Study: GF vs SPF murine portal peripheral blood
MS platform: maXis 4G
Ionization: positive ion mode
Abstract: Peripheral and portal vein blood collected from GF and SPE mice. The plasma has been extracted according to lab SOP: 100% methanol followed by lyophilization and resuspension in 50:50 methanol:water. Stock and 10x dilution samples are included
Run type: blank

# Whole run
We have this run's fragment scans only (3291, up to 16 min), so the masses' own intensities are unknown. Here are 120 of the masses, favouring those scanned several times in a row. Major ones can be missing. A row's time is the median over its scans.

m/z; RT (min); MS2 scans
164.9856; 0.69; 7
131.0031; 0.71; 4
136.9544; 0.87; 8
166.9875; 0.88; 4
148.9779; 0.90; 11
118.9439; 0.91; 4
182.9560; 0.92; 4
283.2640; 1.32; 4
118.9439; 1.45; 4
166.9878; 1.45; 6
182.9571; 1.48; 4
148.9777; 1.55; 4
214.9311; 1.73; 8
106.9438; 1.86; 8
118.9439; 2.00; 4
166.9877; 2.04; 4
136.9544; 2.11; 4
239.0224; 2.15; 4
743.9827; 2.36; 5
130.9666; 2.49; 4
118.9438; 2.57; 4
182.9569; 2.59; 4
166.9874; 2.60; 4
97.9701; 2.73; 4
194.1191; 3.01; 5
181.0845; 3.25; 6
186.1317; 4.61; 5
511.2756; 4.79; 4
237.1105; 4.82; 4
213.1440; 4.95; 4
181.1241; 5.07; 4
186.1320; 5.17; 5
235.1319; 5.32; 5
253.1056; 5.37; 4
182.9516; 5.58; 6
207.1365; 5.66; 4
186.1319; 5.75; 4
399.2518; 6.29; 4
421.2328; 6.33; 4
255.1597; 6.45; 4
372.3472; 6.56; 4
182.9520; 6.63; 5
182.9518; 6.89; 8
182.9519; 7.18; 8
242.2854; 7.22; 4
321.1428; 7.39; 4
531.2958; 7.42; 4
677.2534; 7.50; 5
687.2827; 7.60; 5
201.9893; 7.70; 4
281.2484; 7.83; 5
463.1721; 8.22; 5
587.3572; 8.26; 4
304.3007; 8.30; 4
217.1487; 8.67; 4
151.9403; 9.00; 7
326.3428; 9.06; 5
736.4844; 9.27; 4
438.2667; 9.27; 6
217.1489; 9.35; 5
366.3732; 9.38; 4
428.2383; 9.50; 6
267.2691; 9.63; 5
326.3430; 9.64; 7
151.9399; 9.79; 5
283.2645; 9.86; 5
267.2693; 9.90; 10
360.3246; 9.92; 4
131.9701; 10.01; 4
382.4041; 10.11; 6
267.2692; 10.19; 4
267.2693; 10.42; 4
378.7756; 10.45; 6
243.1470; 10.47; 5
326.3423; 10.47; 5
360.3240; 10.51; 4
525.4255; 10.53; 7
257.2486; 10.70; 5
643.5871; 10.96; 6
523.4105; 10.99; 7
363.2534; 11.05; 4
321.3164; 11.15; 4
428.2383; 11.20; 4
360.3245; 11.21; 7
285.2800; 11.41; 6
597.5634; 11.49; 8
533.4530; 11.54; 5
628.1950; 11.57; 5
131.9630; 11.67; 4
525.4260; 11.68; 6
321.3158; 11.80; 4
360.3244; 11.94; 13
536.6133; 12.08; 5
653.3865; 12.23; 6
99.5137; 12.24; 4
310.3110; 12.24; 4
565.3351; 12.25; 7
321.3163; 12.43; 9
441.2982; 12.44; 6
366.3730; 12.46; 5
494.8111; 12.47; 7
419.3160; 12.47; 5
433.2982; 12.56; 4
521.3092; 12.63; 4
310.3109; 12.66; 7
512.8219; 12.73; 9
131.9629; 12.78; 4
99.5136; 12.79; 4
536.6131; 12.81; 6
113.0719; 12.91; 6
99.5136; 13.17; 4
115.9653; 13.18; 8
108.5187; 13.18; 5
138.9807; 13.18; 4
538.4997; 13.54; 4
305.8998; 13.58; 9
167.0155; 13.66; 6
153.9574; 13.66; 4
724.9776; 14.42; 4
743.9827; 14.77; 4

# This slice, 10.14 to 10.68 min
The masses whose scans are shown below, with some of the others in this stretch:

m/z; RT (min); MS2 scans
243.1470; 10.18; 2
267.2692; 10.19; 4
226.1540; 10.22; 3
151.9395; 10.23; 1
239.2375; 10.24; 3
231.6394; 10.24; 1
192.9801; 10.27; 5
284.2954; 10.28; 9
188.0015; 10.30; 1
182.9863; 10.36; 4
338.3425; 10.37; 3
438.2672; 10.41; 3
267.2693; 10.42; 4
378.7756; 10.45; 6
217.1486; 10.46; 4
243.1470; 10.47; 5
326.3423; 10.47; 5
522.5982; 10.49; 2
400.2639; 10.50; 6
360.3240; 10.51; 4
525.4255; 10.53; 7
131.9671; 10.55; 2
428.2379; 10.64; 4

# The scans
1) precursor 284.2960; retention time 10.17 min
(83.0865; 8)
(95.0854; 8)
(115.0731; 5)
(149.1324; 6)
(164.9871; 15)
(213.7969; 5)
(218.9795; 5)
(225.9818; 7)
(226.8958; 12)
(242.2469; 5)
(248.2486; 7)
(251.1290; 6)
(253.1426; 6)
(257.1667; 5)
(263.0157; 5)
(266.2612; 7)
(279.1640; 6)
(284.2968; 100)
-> Best ion formula, uncertain: C18H38NO+. A better scan would help confirm this.

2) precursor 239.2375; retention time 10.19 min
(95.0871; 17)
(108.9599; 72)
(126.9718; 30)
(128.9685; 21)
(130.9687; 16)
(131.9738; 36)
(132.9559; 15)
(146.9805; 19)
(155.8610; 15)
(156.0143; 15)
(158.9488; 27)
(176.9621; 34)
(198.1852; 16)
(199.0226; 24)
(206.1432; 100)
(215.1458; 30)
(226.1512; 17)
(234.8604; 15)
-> Formula: undetermined. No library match.

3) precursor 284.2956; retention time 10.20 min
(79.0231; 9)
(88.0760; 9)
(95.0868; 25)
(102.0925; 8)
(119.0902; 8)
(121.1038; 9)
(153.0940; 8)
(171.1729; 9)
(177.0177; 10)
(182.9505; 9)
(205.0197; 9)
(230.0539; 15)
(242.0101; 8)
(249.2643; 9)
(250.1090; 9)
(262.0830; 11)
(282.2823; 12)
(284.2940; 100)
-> Formula: undetermined. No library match.

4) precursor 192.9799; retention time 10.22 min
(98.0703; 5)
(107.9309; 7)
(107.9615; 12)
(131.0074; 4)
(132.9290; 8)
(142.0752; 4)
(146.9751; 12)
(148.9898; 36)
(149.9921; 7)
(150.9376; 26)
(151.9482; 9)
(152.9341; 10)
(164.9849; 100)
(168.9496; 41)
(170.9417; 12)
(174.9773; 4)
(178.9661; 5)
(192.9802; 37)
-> Likely inorganic or metal-containing ion.

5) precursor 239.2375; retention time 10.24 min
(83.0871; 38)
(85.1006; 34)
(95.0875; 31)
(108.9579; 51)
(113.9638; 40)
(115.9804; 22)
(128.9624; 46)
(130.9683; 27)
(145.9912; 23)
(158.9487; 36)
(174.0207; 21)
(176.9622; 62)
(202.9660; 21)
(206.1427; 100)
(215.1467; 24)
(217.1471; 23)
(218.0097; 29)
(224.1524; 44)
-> Best ion formula, uncertain: C16H31O+. Much of the strong signal is not assigned to this ion.

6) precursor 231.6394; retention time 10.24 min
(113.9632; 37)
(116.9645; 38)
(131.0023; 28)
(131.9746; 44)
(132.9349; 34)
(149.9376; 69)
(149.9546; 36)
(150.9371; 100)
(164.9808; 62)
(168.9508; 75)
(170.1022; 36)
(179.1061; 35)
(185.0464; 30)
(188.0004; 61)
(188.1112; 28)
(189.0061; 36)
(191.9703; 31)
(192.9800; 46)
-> Formula: undetermined. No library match.

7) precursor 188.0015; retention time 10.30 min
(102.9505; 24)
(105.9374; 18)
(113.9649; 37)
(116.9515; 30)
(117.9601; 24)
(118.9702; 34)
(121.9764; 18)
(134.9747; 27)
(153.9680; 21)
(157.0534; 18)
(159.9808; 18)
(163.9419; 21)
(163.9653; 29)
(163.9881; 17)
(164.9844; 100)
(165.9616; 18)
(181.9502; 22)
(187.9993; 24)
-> Likely inorganic or metal-containing ion.

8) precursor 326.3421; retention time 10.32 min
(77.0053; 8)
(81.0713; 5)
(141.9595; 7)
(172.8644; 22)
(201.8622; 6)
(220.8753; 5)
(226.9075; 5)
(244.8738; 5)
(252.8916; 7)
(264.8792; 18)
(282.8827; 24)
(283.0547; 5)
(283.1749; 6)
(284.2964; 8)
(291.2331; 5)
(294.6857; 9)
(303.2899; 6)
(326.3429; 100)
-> Precursor loses C3H6 to 284.2964. Formula: undetermined. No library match.

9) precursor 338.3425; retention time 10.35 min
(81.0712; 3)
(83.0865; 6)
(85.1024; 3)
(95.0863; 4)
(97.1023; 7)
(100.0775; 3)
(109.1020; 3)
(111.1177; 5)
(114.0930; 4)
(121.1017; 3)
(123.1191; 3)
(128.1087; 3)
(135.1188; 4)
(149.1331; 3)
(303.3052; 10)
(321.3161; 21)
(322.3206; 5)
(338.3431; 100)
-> Ion C22H44NO+, likely [M+H]+ of C22H43NO; structure open. Class: Fatty Acyls.
Peak formulas, by exact mass: m/z 338.3431 C22H44NO+ precursor | m/z 321.3161 C22H41O+ | m/z 149.1331 C11H17+ | m/z 135.1188 C10H15+ | m/z 128.1087 C7H14NO+ | m/z 121.1017 C9H13+ | m/z 114.0930 C6H12NO+ | m/z 111.1177 C8H15+ | m/z 109.1020 C8H13+ | m/z 100.0775 C5H10NO+ | m/z 97.1023 C7H13+ | m/z 95.0863 C7H11+ | m/z 85.1024 C6H13+ | m/z 83.0865 C6H11+ | m/z 81.0712 C6H9+

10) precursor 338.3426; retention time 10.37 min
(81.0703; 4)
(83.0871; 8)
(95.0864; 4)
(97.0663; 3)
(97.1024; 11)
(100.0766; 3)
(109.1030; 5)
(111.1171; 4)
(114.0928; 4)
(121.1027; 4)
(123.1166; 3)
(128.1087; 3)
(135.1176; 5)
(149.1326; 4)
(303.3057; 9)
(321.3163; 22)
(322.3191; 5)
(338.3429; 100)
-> Ion C22H44NO+, likely [M+H]+ of C22H43NO; structure open.
Peak formulas, by exact mass: m/z 338.3429 C22H44NO+ precursor | m/z 321.3163 C22H41O+ | m/z 303.3057 C22H39+ | m/z 135.1176 C10H15+ | m/z 128.1087 C7H14NO+ | m/z 121.1027 C9H13+ | m/z 114.0928 C6H12NO+ | m/z 111.1171 C8H15+ | m/z 109.1030 C8H13+ | m/z 100.0766 C5H10NO+ | m/z 97.1024 C7H13+ | m/z 97.0663 C6H9O+ | m/z 95.0864 C7H11+ | m/z 83.0871 C6H11+ | m/z 81.0703 C6H9+

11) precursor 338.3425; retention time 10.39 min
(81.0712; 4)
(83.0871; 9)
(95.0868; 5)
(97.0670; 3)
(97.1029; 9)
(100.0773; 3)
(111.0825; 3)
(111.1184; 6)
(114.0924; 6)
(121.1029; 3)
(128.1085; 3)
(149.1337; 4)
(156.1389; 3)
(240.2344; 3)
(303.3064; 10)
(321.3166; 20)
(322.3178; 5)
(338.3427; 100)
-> Ion C22H44NO+, likely [M+H]+ of C22H43NO; structure open.
Peak formulas, by exact mass: m/z 338.3427 C22H44NO+ precursor | m/z 321.3166 C22H41O+ | m/z 303.3064 C22H39+ | m/z 240.2344 C15H30NO+ | m/z 156.1389 C9H18NO+ | m/z 149.1337 C11H17+ | m/z 128.1085 C7H14NO+ | m/z 121.1029 C9H13+ | m/z 114.0924 C6H12NO+ | m/z 111.1184 C8H15+ | m/z 100.0773 C5H10NO+ | m/z 97.1029 C7H13+ | m/z 95.0868 C7H11+ | m/z 83.0871 C6H11+ | m/z 81.0712 C6H9+

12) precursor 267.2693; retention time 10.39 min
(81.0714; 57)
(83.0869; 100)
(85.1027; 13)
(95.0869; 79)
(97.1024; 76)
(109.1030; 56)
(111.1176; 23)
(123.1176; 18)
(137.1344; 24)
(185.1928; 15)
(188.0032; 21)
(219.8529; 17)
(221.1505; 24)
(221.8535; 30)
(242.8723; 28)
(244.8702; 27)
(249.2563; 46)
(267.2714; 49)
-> The ion is C18H35O+.
Peak formulas, by exact mass: m/z 267.2714 C18H35O+ precursor | m/z 137.1344 C10H17+ | m/z 123.1176 C9H15+ | m/z 111.1176 C8H15+ | m/z 109.1030 C8H13+ | m/z 97.1024 C7H13+ | m/z 95.0869 C7H11+ | m/z 85.1027 C6H13+ | m/z 83.0869 C6H11+ | m/z 81.0714 C6H9+

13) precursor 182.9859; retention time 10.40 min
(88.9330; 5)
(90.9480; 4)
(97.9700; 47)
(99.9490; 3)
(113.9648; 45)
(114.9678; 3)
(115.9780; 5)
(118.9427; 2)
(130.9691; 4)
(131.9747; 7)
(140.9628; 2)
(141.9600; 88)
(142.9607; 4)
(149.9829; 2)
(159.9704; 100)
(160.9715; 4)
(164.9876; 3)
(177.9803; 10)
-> Likely inorganic or metal-containing ion.

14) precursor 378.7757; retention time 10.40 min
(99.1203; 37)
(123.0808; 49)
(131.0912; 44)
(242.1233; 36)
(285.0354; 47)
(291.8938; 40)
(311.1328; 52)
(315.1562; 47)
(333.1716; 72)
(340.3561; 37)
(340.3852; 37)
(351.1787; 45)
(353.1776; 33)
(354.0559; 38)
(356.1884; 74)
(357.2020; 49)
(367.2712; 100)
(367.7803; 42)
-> Formula: undetermined. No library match.

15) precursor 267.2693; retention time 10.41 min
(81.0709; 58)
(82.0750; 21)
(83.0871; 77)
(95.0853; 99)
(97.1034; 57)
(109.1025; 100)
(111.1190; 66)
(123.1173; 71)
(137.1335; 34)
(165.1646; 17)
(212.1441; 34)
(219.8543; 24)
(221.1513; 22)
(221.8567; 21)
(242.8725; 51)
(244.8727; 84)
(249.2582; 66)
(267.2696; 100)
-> The ion is C18H35O+. A better scan would help confirm this.

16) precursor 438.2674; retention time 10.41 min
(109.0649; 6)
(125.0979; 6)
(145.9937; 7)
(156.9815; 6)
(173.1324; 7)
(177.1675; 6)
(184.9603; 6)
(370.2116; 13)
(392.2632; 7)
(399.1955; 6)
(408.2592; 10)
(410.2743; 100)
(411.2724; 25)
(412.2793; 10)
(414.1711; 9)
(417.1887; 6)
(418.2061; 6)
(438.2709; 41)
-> Precursor loses CO to 410.2743, CH2O to 408.2592. Formula: undetermined. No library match.

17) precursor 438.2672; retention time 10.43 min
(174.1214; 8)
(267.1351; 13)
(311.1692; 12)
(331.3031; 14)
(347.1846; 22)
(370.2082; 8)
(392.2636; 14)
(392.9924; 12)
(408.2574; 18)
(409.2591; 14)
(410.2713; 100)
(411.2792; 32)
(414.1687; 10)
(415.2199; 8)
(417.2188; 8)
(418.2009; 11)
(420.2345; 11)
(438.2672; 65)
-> Precursor loses CH2O2 to 392.2636. Formula: undetermined. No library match.

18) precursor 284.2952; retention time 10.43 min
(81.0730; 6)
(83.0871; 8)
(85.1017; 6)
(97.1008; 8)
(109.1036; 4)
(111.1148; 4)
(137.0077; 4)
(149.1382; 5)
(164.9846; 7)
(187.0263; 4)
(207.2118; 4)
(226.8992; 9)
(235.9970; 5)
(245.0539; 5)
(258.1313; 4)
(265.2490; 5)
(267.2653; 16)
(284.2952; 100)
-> Formula: undetermined. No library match.

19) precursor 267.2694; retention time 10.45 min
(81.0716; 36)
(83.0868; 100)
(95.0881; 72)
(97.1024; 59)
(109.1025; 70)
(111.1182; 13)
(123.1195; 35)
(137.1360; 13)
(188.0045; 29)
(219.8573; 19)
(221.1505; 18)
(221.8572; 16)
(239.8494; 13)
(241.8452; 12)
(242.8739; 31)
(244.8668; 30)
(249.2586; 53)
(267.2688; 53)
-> The ion is C18H35O+. A better scan would help confirm this.

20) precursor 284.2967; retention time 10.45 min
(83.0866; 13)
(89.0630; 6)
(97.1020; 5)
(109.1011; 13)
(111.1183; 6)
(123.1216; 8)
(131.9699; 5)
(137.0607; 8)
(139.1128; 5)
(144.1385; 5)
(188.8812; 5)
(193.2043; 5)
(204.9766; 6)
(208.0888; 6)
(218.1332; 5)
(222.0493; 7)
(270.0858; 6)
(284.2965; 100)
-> Best ion formula, uncertain: C18H38NO+. A better scan would help confirm this.

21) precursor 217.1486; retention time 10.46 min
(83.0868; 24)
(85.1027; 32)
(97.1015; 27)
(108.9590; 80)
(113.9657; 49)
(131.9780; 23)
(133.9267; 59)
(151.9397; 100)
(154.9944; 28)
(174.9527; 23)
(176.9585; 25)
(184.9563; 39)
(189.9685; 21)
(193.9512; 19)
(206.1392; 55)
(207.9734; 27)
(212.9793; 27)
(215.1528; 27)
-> Formula: undetermined. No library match.

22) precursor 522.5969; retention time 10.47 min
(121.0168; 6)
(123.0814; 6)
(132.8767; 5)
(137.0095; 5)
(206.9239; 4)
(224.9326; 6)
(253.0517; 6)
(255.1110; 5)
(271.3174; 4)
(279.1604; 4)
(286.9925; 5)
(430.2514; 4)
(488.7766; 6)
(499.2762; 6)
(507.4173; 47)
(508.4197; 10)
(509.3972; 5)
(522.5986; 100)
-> Best ion formula, uncertain: C36H76N+.

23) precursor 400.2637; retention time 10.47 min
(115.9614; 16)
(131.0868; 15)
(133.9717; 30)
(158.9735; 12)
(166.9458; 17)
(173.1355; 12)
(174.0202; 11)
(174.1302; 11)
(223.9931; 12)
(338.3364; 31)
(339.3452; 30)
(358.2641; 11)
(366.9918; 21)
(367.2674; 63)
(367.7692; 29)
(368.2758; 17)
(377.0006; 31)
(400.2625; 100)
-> Formula: undetermined. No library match.

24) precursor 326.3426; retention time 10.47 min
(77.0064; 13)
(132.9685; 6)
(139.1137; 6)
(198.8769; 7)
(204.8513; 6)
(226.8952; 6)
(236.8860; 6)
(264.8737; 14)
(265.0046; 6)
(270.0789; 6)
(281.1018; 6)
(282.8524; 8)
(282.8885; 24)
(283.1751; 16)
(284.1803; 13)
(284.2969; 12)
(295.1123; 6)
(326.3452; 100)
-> Precursor loses C3H6 to 284.2969. Formula: undetermined. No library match.

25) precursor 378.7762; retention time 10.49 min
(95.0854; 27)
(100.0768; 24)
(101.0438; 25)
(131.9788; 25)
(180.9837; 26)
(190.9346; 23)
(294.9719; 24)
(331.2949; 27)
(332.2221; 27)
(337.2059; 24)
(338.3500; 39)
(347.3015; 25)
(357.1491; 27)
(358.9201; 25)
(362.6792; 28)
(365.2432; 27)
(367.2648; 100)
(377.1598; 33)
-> Formula: undetermined. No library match.

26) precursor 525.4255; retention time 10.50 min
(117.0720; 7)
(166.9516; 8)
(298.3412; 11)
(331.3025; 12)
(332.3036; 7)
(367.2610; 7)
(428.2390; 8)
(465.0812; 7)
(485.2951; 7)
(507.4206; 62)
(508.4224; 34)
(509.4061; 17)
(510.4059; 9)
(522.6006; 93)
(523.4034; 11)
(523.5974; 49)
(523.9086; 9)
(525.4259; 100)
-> Precursor loses H2O to 507.4206. Formula: undetermined. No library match.

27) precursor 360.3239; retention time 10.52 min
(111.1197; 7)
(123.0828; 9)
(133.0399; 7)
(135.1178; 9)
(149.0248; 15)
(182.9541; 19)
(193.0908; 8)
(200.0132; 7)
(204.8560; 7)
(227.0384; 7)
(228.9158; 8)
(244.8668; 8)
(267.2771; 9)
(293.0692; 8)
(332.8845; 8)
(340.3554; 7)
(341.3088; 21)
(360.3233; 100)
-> Formula: undetermined. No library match.

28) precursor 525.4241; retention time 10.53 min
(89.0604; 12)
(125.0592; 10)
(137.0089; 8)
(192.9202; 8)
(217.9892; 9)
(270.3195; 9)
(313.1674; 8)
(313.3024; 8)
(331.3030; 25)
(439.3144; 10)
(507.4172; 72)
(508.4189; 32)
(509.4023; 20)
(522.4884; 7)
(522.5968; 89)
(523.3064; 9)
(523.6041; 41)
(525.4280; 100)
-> Precursor loses H2O to 507.4172. Formula: undetermined. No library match.

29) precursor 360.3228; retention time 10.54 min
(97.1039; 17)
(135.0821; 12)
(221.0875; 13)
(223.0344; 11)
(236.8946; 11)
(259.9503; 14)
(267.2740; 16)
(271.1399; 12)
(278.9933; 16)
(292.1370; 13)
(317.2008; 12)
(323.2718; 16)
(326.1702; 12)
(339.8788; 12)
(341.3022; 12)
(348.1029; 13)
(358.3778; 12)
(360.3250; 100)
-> Best ion formula, uncertain: C22H43NNaO+. This ion alone may not settle the call. Much of the strong signal is not assigned to this ion.

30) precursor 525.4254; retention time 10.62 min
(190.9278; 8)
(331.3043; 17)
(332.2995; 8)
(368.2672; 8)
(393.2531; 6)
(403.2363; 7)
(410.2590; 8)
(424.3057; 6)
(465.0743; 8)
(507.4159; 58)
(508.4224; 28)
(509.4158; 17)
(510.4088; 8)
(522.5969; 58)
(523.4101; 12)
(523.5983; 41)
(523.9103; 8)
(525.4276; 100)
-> Best ion formula, uncertain: C30H57N2O5+. A better scan would help confirm this.

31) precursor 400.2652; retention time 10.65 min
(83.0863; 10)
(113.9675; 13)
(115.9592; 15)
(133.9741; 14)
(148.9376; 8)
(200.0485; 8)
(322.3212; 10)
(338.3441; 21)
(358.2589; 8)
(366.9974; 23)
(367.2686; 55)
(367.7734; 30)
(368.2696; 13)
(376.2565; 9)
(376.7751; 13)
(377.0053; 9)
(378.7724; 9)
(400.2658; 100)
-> Precursor loses C2H2O to 358.2589. Formula: undetermined. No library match.

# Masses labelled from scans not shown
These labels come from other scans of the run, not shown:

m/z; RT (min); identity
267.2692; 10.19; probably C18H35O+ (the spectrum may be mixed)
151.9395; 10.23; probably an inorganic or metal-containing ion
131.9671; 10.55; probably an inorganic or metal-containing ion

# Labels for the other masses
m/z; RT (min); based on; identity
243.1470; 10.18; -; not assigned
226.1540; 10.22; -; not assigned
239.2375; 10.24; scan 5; tentatively C16H31O+ (the spectrum may be mixed)
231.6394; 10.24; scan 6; not assigned
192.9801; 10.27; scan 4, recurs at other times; probably an inorganic or metal-containing ion (perhaps background, or a peak's tail)
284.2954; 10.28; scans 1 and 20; tentatively C18H38NO+
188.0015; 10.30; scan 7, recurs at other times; probably an inorganic or metal-containing ion (perhaps background, or a peak's tail)
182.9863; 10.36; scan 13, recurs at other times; probably an inorganic or metal-containing ion (perhaps background, or a peak's tail)
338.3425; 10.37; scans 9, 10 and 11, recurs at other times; probably C22H43NO [M+H]+ (perhaps background, or a peak's tail)
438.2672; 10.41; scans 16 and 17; not assigned
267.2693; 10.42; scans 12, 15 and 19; C18H35O+
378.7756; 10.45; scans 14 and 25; not assigned
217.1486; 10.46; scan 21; not assigned
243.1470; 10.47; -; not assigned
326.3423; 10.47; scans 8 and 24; not assigned
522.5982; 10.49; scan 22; tentatively C36H76N+
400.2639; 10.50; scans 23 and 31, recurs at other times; not assigned (perhaps background, or a peak's tail)
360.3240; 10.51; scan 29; tentatively C22H43NNaO+ (the spectrum may be mixed)
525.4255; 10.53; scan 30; tentatively C30H57N2O5+
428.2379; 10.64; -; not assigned